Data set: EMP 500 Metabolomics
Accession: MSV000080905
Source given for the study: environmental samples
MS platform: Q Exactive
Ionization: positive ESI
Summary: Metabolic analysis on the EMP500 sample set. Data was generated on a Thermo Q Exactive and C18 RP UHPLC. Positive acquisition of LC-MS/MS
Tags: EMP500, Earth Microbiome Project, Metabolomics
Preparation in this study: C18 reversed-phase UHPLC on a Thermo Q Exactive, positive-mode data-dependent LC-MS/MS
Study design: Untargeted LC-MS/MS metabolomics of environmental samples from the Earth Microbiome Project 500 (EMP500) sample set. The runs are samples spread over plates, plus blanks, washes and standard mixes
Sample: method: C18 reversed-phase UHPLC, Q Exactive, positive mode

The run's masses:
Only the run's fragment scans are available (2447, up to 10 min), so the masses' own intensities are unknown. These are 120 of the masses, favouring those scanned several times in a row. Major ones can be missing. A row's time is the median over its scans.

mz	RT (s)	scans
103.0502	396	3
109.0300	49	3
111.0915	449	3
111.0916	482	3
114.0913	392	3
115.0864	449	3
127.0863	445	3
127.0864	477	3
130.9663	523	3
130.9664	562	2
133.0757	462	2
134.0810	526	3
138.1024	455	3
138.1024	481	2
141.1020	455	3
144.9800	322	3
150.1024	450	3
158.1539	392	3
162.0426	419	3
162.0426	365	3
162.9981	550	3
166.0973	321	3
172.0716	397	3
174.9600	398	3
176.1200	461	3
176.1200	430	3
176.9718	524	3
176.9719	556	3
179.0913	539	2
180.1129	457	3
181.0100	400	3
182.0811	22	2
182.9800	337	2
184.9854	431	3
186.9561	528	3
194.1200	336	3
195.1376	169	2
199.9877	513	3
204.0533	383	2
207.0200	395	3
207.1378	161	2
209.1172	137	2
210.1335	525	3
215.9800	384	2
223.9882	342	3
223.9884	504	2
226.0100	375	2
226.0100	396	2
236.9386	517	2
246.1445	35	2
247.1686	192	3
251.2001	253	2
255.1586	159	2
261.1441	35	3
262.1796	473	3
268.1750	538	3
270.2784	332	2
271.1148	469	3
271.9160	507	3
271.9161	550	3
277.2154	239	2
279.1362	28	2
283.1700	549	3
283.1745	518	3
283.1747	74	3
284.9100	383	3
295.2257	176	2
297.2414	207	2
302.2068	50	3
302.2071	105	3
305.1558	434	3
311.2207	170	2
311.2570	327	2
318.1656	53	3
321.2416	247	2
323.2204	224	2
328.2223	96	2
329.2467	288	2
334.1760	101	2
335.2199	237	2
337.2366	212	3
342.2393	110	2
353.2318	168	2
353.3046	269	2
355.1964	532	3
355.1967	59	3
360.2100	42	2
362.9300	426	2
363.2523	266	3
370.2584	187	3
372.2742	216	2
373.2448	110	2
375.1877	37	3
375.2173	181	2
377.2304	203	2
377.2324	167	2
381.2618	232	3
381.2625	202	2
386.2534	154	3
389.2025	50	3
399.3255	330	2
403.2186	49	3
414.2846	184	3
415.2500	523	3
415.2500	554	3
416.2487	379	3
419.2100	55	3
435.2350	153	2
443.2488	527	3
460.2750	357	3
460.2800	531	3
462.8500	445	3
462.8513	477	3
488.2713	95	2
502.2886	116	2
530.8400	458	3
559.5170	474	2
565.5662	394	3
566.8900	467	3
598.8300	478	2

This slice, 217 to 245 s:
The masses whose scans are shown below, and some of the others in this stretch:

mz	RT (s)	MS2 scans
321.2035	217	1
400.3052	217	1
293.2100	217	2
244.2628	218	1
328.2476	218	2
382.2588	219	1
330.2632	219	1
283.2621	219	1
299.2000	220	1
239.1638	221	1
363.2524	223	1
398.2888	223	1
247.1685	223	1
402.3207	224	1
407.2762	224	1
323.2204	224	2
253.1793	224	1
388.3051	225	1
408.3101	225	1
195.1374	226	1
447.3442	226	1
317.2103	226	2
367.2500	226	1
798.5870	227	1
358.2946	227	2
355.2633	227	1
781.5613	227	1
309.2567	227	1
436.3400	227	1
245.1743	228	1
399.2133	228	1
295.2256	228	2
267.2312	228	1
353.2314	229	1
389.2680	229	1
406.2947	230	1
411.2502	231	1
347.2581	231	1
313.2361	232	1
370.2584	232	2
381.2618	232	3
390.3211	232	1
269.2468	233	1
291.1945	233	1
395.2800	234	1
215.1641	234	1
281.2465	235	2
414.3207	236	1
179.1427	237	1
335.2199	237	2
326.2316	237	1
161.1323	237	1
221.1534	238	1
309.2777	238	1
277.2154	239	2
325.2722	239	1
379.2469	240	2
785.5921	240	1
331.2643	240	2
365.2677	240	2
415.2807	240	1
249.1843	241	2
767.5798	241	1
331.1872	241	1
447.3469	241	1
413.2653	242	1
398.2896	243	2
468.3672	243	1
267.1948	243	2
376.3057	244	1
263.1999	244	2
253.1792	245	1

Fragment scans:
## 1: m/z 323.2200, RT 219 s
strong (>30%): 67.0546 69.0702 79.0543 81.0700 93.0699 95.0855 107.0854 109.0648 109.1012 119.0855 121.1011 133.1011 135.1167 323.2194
The ion is C19H31O4+. This scan alone may not settle the call. Estimated probability 0.97.
Fragment ions:
m/z 67.0546 C5H7+
m/z 69.0702 C5H9+
m/z 79.0543 C6H7+
m/z 81.0700 C6H9+
m/z 93.0699 C7H9+
m/z 95.0855 C7H11+
m/z 107.0854 C8H11+
m/z 109.0648 C7H9O+
m/z 109.1012 C8H13+
m/z 119.0855 C9H11+
m/z 133.1011 C10H13+
m/z 135.1167 C10H15+
m/z 323.2194 C19H31O4+ precursor

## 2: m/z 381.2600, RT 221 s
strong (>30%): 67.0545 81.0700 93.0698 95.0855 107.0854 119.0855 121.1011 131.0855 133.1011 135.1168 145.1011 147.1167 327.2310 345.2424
The ion is C22H37O5+. Estimated probability 1.00.
Fragment ions:
m/z 67.0545 C5H7+
m/z 81.0700 C6H9+
m/z 93.0698 C7H9+
m/z 95.0855 C7H11+
m/z 107.0854 C8H11+
m/z 119.0855 C9H11+
m/z 131.0855 C10H11+
m/z 133.1011 C10H13+
m/z 135.1168 C10H15+
m/z 145.1011 C11H13+
m/z 147.1167 C11H15+
m/z 327.2310 C22H31O2+ (3 H2O lost)
m/z 345.2424 C22H33O3+ (2 H2O lost)

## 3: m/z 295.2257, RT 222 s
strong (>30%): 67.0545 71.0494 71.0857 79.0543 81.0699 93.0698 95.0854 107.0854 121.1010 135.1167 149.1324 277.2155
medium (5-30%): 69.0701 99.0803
The ion is C18H31O3+. Estimated probability 1.00.
Fragment ions:
m/z 67.0545 C5H7+
m/z 69.0701 C5H9+
m/z 71.0494 C4H7O+
m/z 71.0857 C5H11+
m/z 79.0543 C6H7+
m/z 81.0699 C6H9+
m/z 93.0698 C7H9+
m/z 95.0854 C7H11+
m/z 99.0803 C6H11O+
m/z 107.0854 C8H11+
m/z 135.1167 C10H15+
m/z 149.1324 C11H17+
m/z 277.2155 C18H29O2+ (H2O lost)

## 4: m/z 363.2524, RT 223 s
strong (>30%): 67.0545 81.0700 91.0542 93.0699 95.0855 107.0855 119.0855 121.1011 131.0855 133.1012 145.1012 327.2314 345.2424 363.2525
The ion is C22H35O4+. Estimated probability 1.00.
Fragment ions:
m/z 67.0545 C5H7+
m/z 81.0700 C6H9+
m/z 91.0542 C7H7+
m/z 93.0699 C7H9+
m/z 95.0855 C7H11+
m/z 107.0855 C8H11+
m/z 119.0855 C9H11+
m/z 131.0855 C10H11+
m/z 133.1012 C10H13+
m/z 145.1012 C11H13+
m/z 327.2314 C22H31O2+ (2 H2O lost)
m/z 345.2424 C22H33O3+ (H2O lost)
m/z 363.2525 C22H35O4+ precursor

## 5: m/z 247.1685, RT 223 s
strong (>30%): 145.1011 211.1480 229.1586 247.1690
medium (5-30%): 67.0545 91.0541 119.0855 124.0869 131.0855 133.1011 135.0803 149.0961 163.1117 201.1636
The ion is C16H23O2+. Estimated probability 1.00.
Fragment ions:
m/z 67.0545 C5H7+
m/z 91.0541 C7H7+
m/z 119.0855 C9H11+
m/z 131.0855 C10H11+
m/z 133.1011 C10H13+
m/z 135.0803 C9H11O+
m/z 145.1011 C11H13+
m/z 149.0961 C10H13O+ (C6H10O lost)
m/z 163.1117 C11H15O+ (C5H8O lost)
m/z 201.1636 C15H21+ (CH2O2 lost)
m/z 211.1480 C16H19+ (2 H2O lost)
m/z 229.1586 C16H21O+ (H2O lost)
m/z 247.1690 C16H23O2+ precursor

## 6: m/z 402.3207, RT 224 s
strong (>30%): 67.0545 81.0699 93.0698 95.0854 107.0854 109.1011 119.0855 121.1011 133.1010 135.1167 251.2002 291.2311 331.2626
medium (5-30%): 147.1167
Ion C22H44NO5+, likely [M+NH4]+ of C22H40O5; structure open. Estimated probability 0.74.
Fragment ions:
m/z 67.0545 C5H7+
m/z 81.0699 C6H9+
m/z 93.0698 C7H9+
m/z 95.0854 C7H11+
m/z 107.0854 C8H11+
m/z 109.1011 C8H13+
m/z 119.0855 C9H11+
m/z 133.1010 C10H13+
m/z 135.1167 C10H15+
m/z 147.1167 C11H15+
m/z 291.2311 C19H31O2+
m/z 331.2626 C22H35O2+

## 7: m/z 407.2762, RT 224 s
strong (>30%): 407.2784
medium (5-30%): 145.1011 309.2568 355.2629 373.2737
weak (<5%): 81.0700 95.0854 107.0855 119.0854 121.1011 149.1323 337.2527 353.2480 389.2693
Elutes with scan 6, and the two masses fit one molecule, C22H40O5, as [M+NH4]+ there and [M+Na]+ here. The ion is then C22H40NaO5+.
Fragment ions:
m/z 81.0700 C6H9+
m/z 95.0854 C7H11+
m/z 107.0855 C8H11+
m/z 119.0854 C9H11+
m/z 145.1011 C11H13+
m/z 149.1323 C11H17+
m/z 407.2784 C22H40NaO5+ precursor

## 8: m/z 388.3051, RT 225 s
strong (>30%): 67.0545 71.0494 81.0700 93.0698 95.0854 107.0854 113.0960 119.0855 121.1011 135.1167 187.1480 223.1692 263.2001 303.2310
Best ion formula, uncertain: C21H42NO5+. Estimated probability 0.54.
Fragment ions:
m/z 67.0545 C5H7+
m/z 71.0494 C4H7O+
m/z 81.0700 C6H9+
m/z 93.0698 C7H9+
m/z 95.0854 C7H11+
m/z 107.0854 C8H11+
m/z 113.0960 C7H13O+
m/z 119.0855 C9H11+
m/z 135.1167 C10H15+
m/z 187.1480 C14H19+
m/z 303.2310 C20H31O2+

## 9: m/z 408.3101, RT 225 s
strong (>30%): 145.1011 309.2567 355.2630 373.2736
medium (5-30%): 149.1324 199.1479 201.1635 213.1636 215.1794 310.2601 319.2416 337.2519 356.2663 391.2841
Formula C24H38O4, ion [M+NH4]+. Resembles 12-Ketolithocholic acid (CC(CCC(=O)O)C1CCC2C3CCC4CC(O)CCC4(C)C3CC(=O)C12C) but not peak for peak; possibly an isomer.
Fragment ions:
m/z 145.1011 C11H13+
m/z 149.1324 C11H17+
m/z 199.1479 C15H19+
m/z 201.1635 C15H21+
m/z 213.1636 C16H21+
m/z 215.1794 C16H23+
m/z 309.2567 C23H33+
m/z 337.2519 C24H33O+
m/z 355.2630 C24H35O2+ (2 H2O + NH3 lost)
m/z 373.2736 C24H37O3+ (H2O + NH3 lost)
m/z 391.2841 C24H39O4+ (NH3 lost)

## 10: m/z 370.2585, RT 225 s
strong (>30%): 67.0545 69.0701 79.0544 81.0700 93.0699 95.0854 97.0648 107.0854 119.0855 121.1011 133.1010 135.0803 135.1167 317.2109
Ion C20H36NO5+, likely [M+NH4]+ of C20H32O5; structure open. Estimated probability 0.95.
Fragment ions:
m/z 67.0545 C5H7+
m/z 69.0701 C5H9+
m/z 79.0544 C6H7+
m/z 81.0700 C6H9+
m/z 93.0699 C7H9+
m/z 95.0854 C7H11+
m/z 97.0648 C6H9O+
m/z 107.0854 C8H11+
m/z 119.0855 C9H11+
m/z 133.1010 C10H13+
m/z 135.0803 C9H11O+
m/z 135.1167 C10H15+
m/z 317.2109 C20H29O3+ (2 H2O + NH3 lost)

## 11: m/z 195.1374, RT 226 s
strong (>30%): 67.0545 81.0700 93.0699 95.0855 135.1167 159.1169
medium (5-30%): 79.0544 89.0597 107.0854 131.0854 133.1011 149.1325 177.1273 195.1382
The ion is C12H19O2+. Estimated probability 1.00.
Fragment ions:
m/z 67.0545 C5H7+
m/z 79.0544 C6H7+
m/z 81.0700 C6H9+
m/z 93.0699 C7H9+
m/z 95.0855 C7H11+
m/z 107.0854 C8H11+ (C4H8O2 lost)
m/z 131.0854 C10H11+
m/z 133.1011 C10H13+ (C2H6O2 lost)
m/z 135.1167 C10H15+ (C2H4O2 lost)
m/z 149.1325 C11H17+ (CH2O2 lost)
m/z 159.1169 C12H15+ (2 H2O lost)
m/z 177.1273 C12H17O+ (H2O lost)
m/z 195.1382 C12H19O2+ precursor

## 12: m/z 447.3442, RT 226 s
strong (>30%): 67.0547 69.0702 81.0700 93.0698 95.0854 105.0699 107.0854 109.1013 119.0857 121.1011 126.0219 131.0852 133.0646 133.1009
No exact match. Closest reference: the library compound, CC(C(O)C=CC(C)(C)O)C1CCC2(C)C3C(=O)C=C4C(CCC(O)C4(C)C)C3(C)CCC12C ([M+H]+ 473.3625), shifted by -26.0157 (-C2H2). Likely C28H46O4, observed as [M+H]+. Treat the relationship as a lead only.
Fragment ions:
m/z 67.0547 C5H7+
m/z 69.0702 C5H9+
m/z 81.0700 C6H9+
m/z 93.0698 C7H9+
m/z 95.0854 C7H11+
m/z 105.0699 C8H9+
m/z 107.0854 C8H11+
m/z 109.1013 C8H13+
m/z 119.0857 C9H11+
m/z 131.0852 C10H11+
m/z 133.1009 C10H13+

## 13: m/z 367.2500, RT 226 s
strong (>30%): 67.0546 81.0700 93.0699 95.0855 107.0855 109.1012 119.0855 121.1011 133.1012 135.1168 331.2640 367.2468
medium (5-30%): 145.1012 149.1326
Ion C21H35O5+, likely [M+H]+ of C21H34O5; structure open. Estimated probability 0.78.
Fragment ions:
m/z 67.0546 C5H7+
m/z 81.0700 C6H9+
m/z 93.0699 C7H9+
m/z 95.0855 C7H11+
m/z 107.0855 C8H11+
m/z 109.1012 C8H13+
m/z 119.0855 C9H11+
m/z 133.1012 C10H13+
m/z 135.1168 C10H15+
m/z 145.1012 C11H13+
m/z 149.1326 C11H17+
m/z 367.2468 C21H35O5+ precursor

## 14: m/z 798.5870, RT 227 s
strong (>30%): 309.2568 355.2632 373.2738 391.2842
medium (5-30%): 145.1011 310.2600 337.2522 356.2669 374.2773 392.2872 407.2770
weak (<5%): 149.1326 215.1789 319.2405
Elutes with scan 9, and the two masses fit one molecule, C24H38O4, as [M+NH4]+ there and [2M+NH4]+ here. [2M+NH4]+ of C24H38O4; probably 12-Ketolithocholic acid, CC(CCC(=O)O)C1CCC2C3CCC4CC(O)CCC4(C)C3CC(=O)C12C or a near isomer. Estimated probability 0.78. Class: Steroids and steroid derivatives. This ion alone may not settle the call.
Fragment ions:
m/z 145.1011 C11H13+
m/z 149.1326 C11H17+
m/z 309.2568 C23H33+
m/z 319.2405 C24H31+
m/z 337.2522 C24H33O+
m/z 355.2632 C24H35O2+
m/z 373.2738 C24H37O3+
m/z 391.2842 C24H39O4+
m/z 407.2770 C24H39O5+

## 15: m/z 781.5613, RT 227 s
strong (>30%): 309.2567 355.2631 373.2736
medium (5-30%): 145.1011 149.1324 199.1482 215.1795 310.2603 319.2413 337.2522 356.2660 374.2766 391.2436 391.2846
Comes out with scan 14, and together they fit one molecule, C24H38O4, as [2M+NH4]+ there and [2M+H]+ here. The ion is then C48H77O8+.
Fragment ions:
m/z 145.1011 C11H13+
m/z 149.1324 C11H17+
m/z 199.1482 C15H19+
m/z 215.1795 C16H23+
m/z 309.2567 C23H33+
m/z 319.2413 C24H31+
m/z 337.2522 C24H33O+
m/z 355.2631 C24H35O2+
m/z 373.2736 C24H37O3+
m/z 391.2436 C30H31+
m/z 391.2846 C24H39O4+

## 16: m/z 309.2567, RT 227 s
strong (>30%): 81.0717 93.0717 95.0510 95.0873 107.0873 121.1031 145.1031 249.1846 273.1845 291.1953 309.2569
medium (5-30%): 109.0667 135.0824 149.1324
Best ion formula, uncertain: C23H33+. May be an in-source fragment. Some main peaks are unassigned, so the spectrum may be mixed.

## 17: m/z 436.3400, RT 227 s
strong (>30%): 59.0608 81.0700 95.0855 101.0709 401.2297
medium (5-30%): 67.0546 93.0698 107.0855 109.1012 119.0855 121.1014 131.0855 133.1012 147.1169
Best ion formula, uncertain: C26H46NO4+. This scan alone may not settle the call. Estimated probability 0.81.
Fragment ions:
m/z 67.0546 C5H7+
m/z 81.0700 C6H9+
m/z 93.0698 C7H9+
m/z 95.0855 C7H11+
m/z 107.0855 C8H11+
m/z 109.1012 C8H13+
m/z 119.0855 C9H11+
m/z 131.0855 C10H11+
m/z 133.1012 C10H13+
m/z 147.1169 C11H15+
Structure candidates for C26H42O4 [M+NH4]+, most likely first:
Maxacalcitol, C=C1C(=CC=C2CCCC3(C)C2CCC3C(C)OCCC(C)(C)O)CC(O)CC1O: 0.19
C=C1C(=CC=C2CCCC3(C)C2CCC3C(C)COCC(C)(C)O)CC(O)CC1O: 0.03
none of these: 0.78

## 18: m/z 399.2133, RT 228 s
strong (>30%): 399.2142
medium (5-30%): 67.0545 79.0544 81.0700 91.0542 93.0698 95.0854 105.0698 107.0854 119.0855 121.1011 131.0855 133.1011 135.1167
Ion C22H32NaO5+, likely [M+Na]+ of C22H32O5; structure open. Estimated probability 0.90.
Fragment ions:
m/z 67.0545 C5H7+
m/z 79.0544 C6H7+
m/z 81.0700 C6H9+
m/z 91.0542 C7H7+
m/z 93.0698 C7H9+
m/z 95.0854 C7H11+
m/z 105.0698 C8H9+
m/z 107.0854 C8H11+
m/z 119.0855 C9H11+
m/z 131.0855 C10H11+
m/z 133.1011 C10H13+
m/z 135.1167 C10H15+
m/z 399.2142 C22H32NaO5+ precursor

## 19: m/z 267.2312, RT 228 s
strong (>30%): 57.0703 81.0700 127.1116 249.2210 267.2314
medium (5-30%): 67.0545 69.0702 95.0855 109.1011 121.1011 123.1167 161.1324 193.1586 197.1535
The ion is C17H31O2+. Estimated probability 1.00.
Fragment ions:
m/z 57.0703 C4H9+
m/z 67.0545 C5H7+
m/z 69.0702 C5H9+
m/z 81.0700 C6H9+
m/z 95.0855 C7H11+
m/z 109.1011 C8H13+
m/z 123.1167 C9H15+
m/z 127.1116 C8H15O+
m/z 193.1586 C13H21O+ (C4H10O lost)
m/z 197.1535 C12H21O2+ (C5H10 lost)
m/z 249.2210 C17H29O+ (H2O lost)
m/z 267.2314 C17H31O2+ precursor
Structure candidates for C17H32O3 [M+H-H2O]+, most likely first:
10-oxoheptadecanoic acid, CCCCCCCC(=O)CCCCCCCCC(=O)O (in silico): 0.13
13-oxoheptadecanoic acid, CCCCC(=O)CCCCCCCCCCCC(=O)O: 0.04
none of these: 0.83

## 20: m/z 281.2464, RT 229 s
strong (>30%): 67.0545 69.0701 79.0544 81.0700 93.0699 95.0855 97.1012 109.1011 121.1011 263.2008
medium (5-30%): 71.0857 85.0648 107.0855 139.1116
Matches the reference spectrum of FA 18:2: C18H32O2, ion [M+H]+. Alternative with the same formula: Chaulmoogric Acid. Compound class: fatty acid.
Fragment ions:
m/z 67.0545 C5H7+
m/z 69.0701 C5H9+
m/z 71.0857 C5H11+
m/z 79.0544 C6H7+
m/z 81.0700 C6H9+
m/z 85.0648 C5H9O+
m/z 93.0699 C7H9+
m/z 95.0855 C7H11+
m/z 97.1012 C7H13+
m/z 107.0855 C8H11+
m/z 109.1011 C8H13+

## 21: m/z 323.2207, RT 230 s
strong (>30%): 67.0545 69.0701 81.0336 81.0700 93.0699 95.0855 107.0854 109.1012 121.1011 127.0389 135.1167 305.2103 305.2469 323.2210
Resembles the [M+H]+ spectrum of FA 18:4 (m/z 277.2162); the precursor differs by +CH2O2. So [M+H]+ of C19H30O4. Treat the relationship as a lead only.
Fragment ions:
m/z 67.0545 C5H7+
m/z 69.0701 C5H9+
m/z 81.0336 C5H5O+
m/z 81.0700 C6H9+
m/z 93.0699 C7H9+
m/z 95.0855 C7H11+
m/z 107.0854 C8H11+
m/z 109.1012 C8H13+
m/z 127.0389 C6H7O3+
m/z 135.1167 C10H15+
m/z 305.2103 C19H29O3+ (H2O lost)
m/z 323.2210 C19H31O4+ precursor

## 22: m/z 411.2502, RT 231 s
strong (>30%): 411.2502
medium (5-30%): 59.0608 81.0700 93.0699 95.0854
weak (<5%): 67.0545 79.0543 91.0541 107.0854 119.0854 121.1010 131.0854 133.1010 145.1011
Ion C24H36NaO4+, likely [M+Na]+ of C24H36O4; structure open. Estimated probability 0.80. Class: Steroids and steroid derivatives. This ion alone may not settle the call.
Fragment ions:
m/z 67.0545 C5H7+
m/z 79.0543 C6H7+
m/z 81.0700 C6H9+
m/z 91.0541 C7H7+
m/z 93.0699 C7H9+
m/z 95.0854 C7H11+
m/z 107.0854 C8H11+
m/z 119.0854 C9H11+
m/z 131.0854 C10H11+
m/z 133.1010 C10H13+
m/z 145.1011 C11H13+
m/z 411.2502 C24H36NaO4+ precursor

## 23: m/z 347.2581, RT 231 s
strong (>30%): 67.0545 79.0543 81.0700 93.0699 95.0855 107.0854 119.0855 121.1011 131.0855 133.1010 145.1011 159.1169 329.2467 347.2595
The ion is C22H35O3+. Estimated probability 1.00.
Fragment ions:
m/z 67.0545 C5H7+
m/z 79.0543 C6H7+
m/z 81.0700 C6H9+
m/z 93.0699 C7H9+
m/z 95.0855 C7H11+
m/z 107.0854 C8H11+
m/z 119.0855 C9H11+
m/z 131.0855 C10H11+
m/z 133.1010 C10H13+
m/z 145.1011 C11H13+
m/z 159.1169 C12H15+
m/z 329.2467 C22H33O2+ (H2O lost)
m/z 347.2595 C22H35O3+ precursor

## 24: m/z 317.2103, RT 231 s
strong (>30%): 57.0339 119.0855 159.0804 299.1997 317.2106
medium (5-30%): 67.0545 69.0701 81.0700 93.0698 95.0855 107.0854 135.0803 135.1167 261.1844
The ion is C20H29O3+. Estimated probability 1.00.
Fragment ions:
m/z 57.0339 C3H5O+
m/z 67.0545 C5H7+
m/z 69.0701 C5H9+
m/z 81.0700 C6H9+
m/z 93.0698 C7H9+
m/z 95.0855 C7H11+
m/z 107.0854 C8H11+
m/z 119.0855 C9H11+
m/z 135.0803 C9H11O+
m/z 135.1167 C10H15+
m/z 159.0804 C11H11O+
m/z 261.1844 C17H25O2+ (C3H4O lost)
m/z 299.1997 C20H27O2+ (H2O lost)
m/z 317.2106 C20H29O3+ precursor

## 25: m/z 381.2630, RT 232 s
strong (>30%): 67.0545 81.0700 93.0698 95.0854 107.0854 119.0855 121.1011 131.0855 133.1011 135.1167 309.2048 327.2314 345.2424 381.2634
The ion is C22H37O5+. Estimated probability 1.00.
Fragment ions:
m/z 67.0545 C5H7+
m/z 81.0700 C6H9+
m/z 93.0698 C7H9+
m/z 95.0854 C7H11+
m/z 107.0854 C8H11+
m/z 119.0855 C9H11+
m/z 131.0855 C10H11+
m/z 133.1011 C10H13+
m/z 135.1167 C10H15+
m/z 309.2048 C18H29O4+ (C4H8O lost)
m/z 327.2314 C22H31O2+ (3 H2O lost)
m/z 345.2424 C22H33O3+ (2 H2O lost)
m/z 381.2634 C22H37O5+ precursor

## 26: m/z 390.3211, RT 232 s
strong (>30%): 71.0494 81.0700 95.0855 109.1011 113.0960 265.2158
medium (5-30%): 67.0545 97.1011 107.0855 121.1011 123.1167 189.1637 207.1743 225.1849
Best ion formula, uncertain: C21H44NO5+. Estimated probability 0.53.
Fragment ions:
m/z 67.0545 C5H7+
m/z 71.0494 C4H7O+
m/z 81.0700 C6H9+
m/z 95.0855 C7H11+
m/z 97.1011 C7H13+
m/z 107.0855 C8H11+
m/z 109.1011 C8H13+
m/z 113.0960 C7H13O+
m/z 123.1167 C9H15+
m/z 189.1637 C14H21+
m/z 207.1743 C14H23O+

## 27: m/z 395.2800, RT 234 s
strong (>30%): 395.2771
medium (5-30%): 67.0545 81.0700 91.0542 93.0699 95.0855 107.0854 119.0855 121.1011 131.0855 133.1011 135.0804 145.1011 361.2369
Best ion formula, uncertain: C23H39O5+. This scan alone may not settle the call. Estimated probability 0.80.
Fragment ions:
m/z 67.0545 C5H7+
m/z 81.0700 C6H9+
m/z 91.0542 C7H7+
m/z 93.0699 C7H9+
m/z 95.0855 C7H11+
m/z 107.0854 C8H11+
m/z 119.0855 C9H11+
m/z 131.0855 C10H11+
m/z 133.1011 C10H13+
m/z 135.0804 C9H11O+
m/z 145.1011 C11H13+
m/z 361.2369 C22H33O4+
m/z 395.2771 C23H39O5+ precursor

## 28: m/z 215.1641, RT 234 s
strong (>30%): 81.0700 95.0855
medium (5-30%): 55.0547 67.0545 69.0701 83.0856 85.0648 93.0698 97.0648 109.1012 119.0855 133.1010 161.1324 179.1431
Ion C12H23O3+, likely [M+H]+ of C12H22O3; structure open. Estimated probability 0.88.
Fragment ions:
m/z 55.0547 C4H7+
m/z 67.0545 C5H7+
m/z 69.0701 C5H9+
m/z 81.0700 C6H9+
m/z 83.0856 C6H11+
m/z 85.0648 C5H9O+
m/z 93.0698 C7H9+
m/z 95.0855 C7H11+
m/z 97.0648 C6H9O+
m/z 109.1012 C8H13+
m/z 119.0855 C9H11+
m/z 133.1010 C10H13+
m/z 161.1324 C12H17+ (3 H2O lost)
m/z 179.1431 C12H19O+ (2 H2O lost)

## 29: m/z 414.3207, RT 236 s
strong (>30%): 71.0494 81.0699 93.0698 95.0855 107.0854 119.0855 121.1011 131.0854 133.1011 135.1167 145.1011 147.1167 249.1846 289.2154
Best ion formula, uncertain: C23H44NO5+. Estimated probability 0.66.
Fragment ions:
m/z 71.0494 C4H7O+
m/z 81.0699 C6H9+
m/z 93.0698 C7H9+
m/z 95.0855 C7H11+
m/z 107.0854 C8H11+
m/z 119.0855 C9H11+
m/z 131.0854 C10H11+
m/z 133.1011 C10H13+
m/z 135.1167 C10H15+
m/z 145.1011 C11H13+
m/z 147.1167 C11H15+

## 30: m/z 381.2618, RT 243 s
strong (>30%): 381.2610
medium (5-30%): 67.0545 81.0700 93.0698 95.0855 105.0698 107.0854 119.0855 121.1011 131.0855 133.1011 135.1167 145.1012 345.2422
The ion is C22H37O5+. Estimated probability 1.00.
Fragment ions:
m/z 67.0545 C5H7+
m/z 81.0700 C6H9+
m/z 93.0698 C7H9+
m/z 95.0855 C7H11+
m/z 105.0698 C8H9+
m/z 107.0854 C8H11+
m/z 119.0855 C9H11+
m/z 131.0855 C10H11+
m/z 133.1011 C10H13+
m/z 135.1167 C10H15+
m/z 145.1012 C11H13+
m/z 345.2422 C22H33O3+ (2 H2O lost)
m/z 381.2610 C22H37O5+ precursor

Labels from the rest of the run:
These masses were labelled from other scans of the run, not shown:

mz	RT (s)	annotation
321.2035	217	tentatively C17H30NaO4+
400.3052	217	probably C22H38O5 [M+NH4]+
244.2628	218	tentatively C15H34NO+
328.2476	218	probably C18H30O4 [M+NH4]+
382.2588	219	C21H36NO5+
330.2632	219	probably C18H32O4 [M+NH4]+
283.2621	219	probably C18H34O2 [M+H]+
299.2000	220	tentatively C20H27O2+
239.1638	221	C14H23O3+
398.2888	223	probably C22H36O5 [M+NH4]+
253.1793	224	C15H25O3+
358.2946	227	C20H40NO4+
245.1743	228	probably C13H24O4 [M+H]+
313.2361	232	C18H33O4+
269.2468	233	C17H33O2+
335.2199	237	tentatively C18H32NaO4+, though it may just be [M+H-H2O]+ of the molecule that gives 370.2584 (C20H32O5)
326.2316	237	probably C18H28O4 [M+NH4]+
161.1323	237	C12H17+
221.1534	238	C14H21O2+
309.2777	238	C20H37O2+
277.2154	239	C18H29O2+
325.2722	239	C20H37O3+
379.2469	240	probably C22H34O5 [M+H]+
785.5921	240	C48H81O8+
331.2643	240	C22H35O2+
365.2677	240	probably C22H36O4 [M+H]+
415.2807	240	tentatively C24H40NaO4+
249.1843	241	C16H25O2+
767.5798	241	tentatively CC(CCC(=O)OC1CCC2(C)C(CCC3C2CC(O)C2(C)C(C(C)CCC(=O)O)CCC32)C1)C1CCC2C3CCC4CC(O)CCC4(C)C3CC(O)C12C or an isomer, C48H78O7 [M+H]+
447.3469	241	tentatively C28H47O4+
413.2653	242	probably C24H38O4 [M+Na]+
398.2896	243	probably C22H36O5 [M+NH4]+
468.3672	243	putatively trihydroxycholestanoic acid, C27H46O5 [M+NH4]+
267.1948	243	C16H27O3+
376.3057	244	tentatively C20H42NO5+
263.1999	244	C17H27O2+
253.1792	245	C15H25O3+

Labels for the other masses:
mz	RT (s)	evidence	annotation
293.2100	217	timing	probably [M+H-H2O]+ of the molecule that gives 328.2476 (C18H30O4)
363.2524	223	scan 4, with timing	probably [M+H-H2O]+ of the molecule that gives 398.2888 (C22H36O5)
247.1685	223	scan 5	C16H23O2+
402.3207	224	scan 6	probably C22H40O5 [M+NH4]+
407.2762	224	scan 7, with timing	probably [M+Na]+ of the molecule that gives 402.3207 (C22H40O5)
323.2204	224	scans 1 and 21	probably C19H30O4 [M+H]+
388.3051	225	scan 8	tentatively C21H42NO5+
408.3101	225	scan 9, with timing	probably [M+NH4]+ of the molecule that gives 798.5870 (likely 12-Ketolithocholic acid or an isomer)
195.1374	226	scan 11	C12H19O2+
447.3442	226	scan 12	probably C28H46O4 [M+H]+
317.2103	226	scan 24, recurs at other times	C20H29O3+ (perhaps background, or a peak's tail)
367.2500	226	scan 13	probably C21H34O5 [M+H]+
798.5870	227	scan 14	likely 12-Ketolithocholic acid or an isomer, C24H38O4 [2M+NH4]+
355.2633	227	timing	probably [M+H-2H2O]+ of the molecule that gives 798.5870 (likely 12-Ketolithocholic acid or an isomer)
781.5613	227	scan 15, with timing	probably [2M+H]+ of the molecule that gives 798.5870 (likely 12-Ketolithocholic acid or an isomer)
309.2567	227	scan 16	tentatively C23H33+ (the spectrum may be mixed)
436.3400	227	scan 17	tentatively C26H46NO4+
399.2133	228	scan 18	probably C22H32O5 [M+Na]+
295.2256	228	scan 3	C18H31O3+
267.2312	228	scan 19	C17H31O2+
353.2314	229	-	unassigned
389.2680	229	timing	probably [M+H]+ of the molecule that gives 411.2502 (C24H36O4)
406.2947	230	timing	probably [M+NH4]+ of the molecule that gives 411.2502 (C24H36O4)
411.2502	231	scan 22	probably C24H36O4 [M+Na]+
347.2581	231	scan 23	C22H35O3+
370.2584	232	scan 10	probably C20H32O5 [M+NH4]+
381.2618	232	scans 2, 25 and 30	C22H37O5+
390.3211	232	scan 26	tentatively C21H44NO5+
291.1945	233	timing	probably [M+H-H2O]+ of the molecule that gives 326.2316 (C18H28O4)
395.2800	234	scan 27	tentatively C23H39O5+
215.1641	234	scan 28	probably C12H22O3 [M+H]+
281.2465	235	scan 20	putatively FA 18:2 or an isomer, C18H32O2 [M+H]+
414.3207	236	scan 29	tentatively C23H44NO5+
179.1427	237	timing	probably [M+H-2H2O]+ of the molecule that gives 215.1641 (C12H22O3)
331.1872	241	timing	probably [M+Na]+ of the molecule that gives 326.2316 (C18H28O4)

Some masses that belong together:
- At 218 s, 2 masses probably come from one molecule, C18H30O4: 328.2476 [M+NH4]+ and 293.2100 [M+H-H2O]+.
- At 223 s, 2 masses probably come from one molecule, C22H36O5: 398.2888 [M+NH4]+ and 363.2524 [M+H-H2O]+.
- At 224 s, 2 masses probably come from one molecule, C22H40O5: 402.3207 [M+NH4]+ and 407.2762 [M+Na]+.
- At 227 s, 4 masses probably come from one molecule, likely 12-Ketolithocholic acid or an isomer (C24H38O4): 798.5870 [2M+NH4]+, 408.3101 [M+NH4]+, 355.2633 [M+H-2H2O]+ and 781.5613 [2M+H]+.
- At 231 s, 3 masses probably come from one molecule, C24H36O4: 411.2502 [M+Na]+, 389.2680 [M+H]+ and 406.2947 [M+NH4]+.
- At 234 s, 2 masses probably come from one molecule, C12H22O3: 215.1641 [M+H]+ and 179.1427 [M+H-2H2O]+.
- At 237 s, 3 masses probably come from one molecule, C18H28O4: 326.2316 [M+NH4]+, 331.1872 [M+Na]+ and 291.1945 [M+H-H2O]+.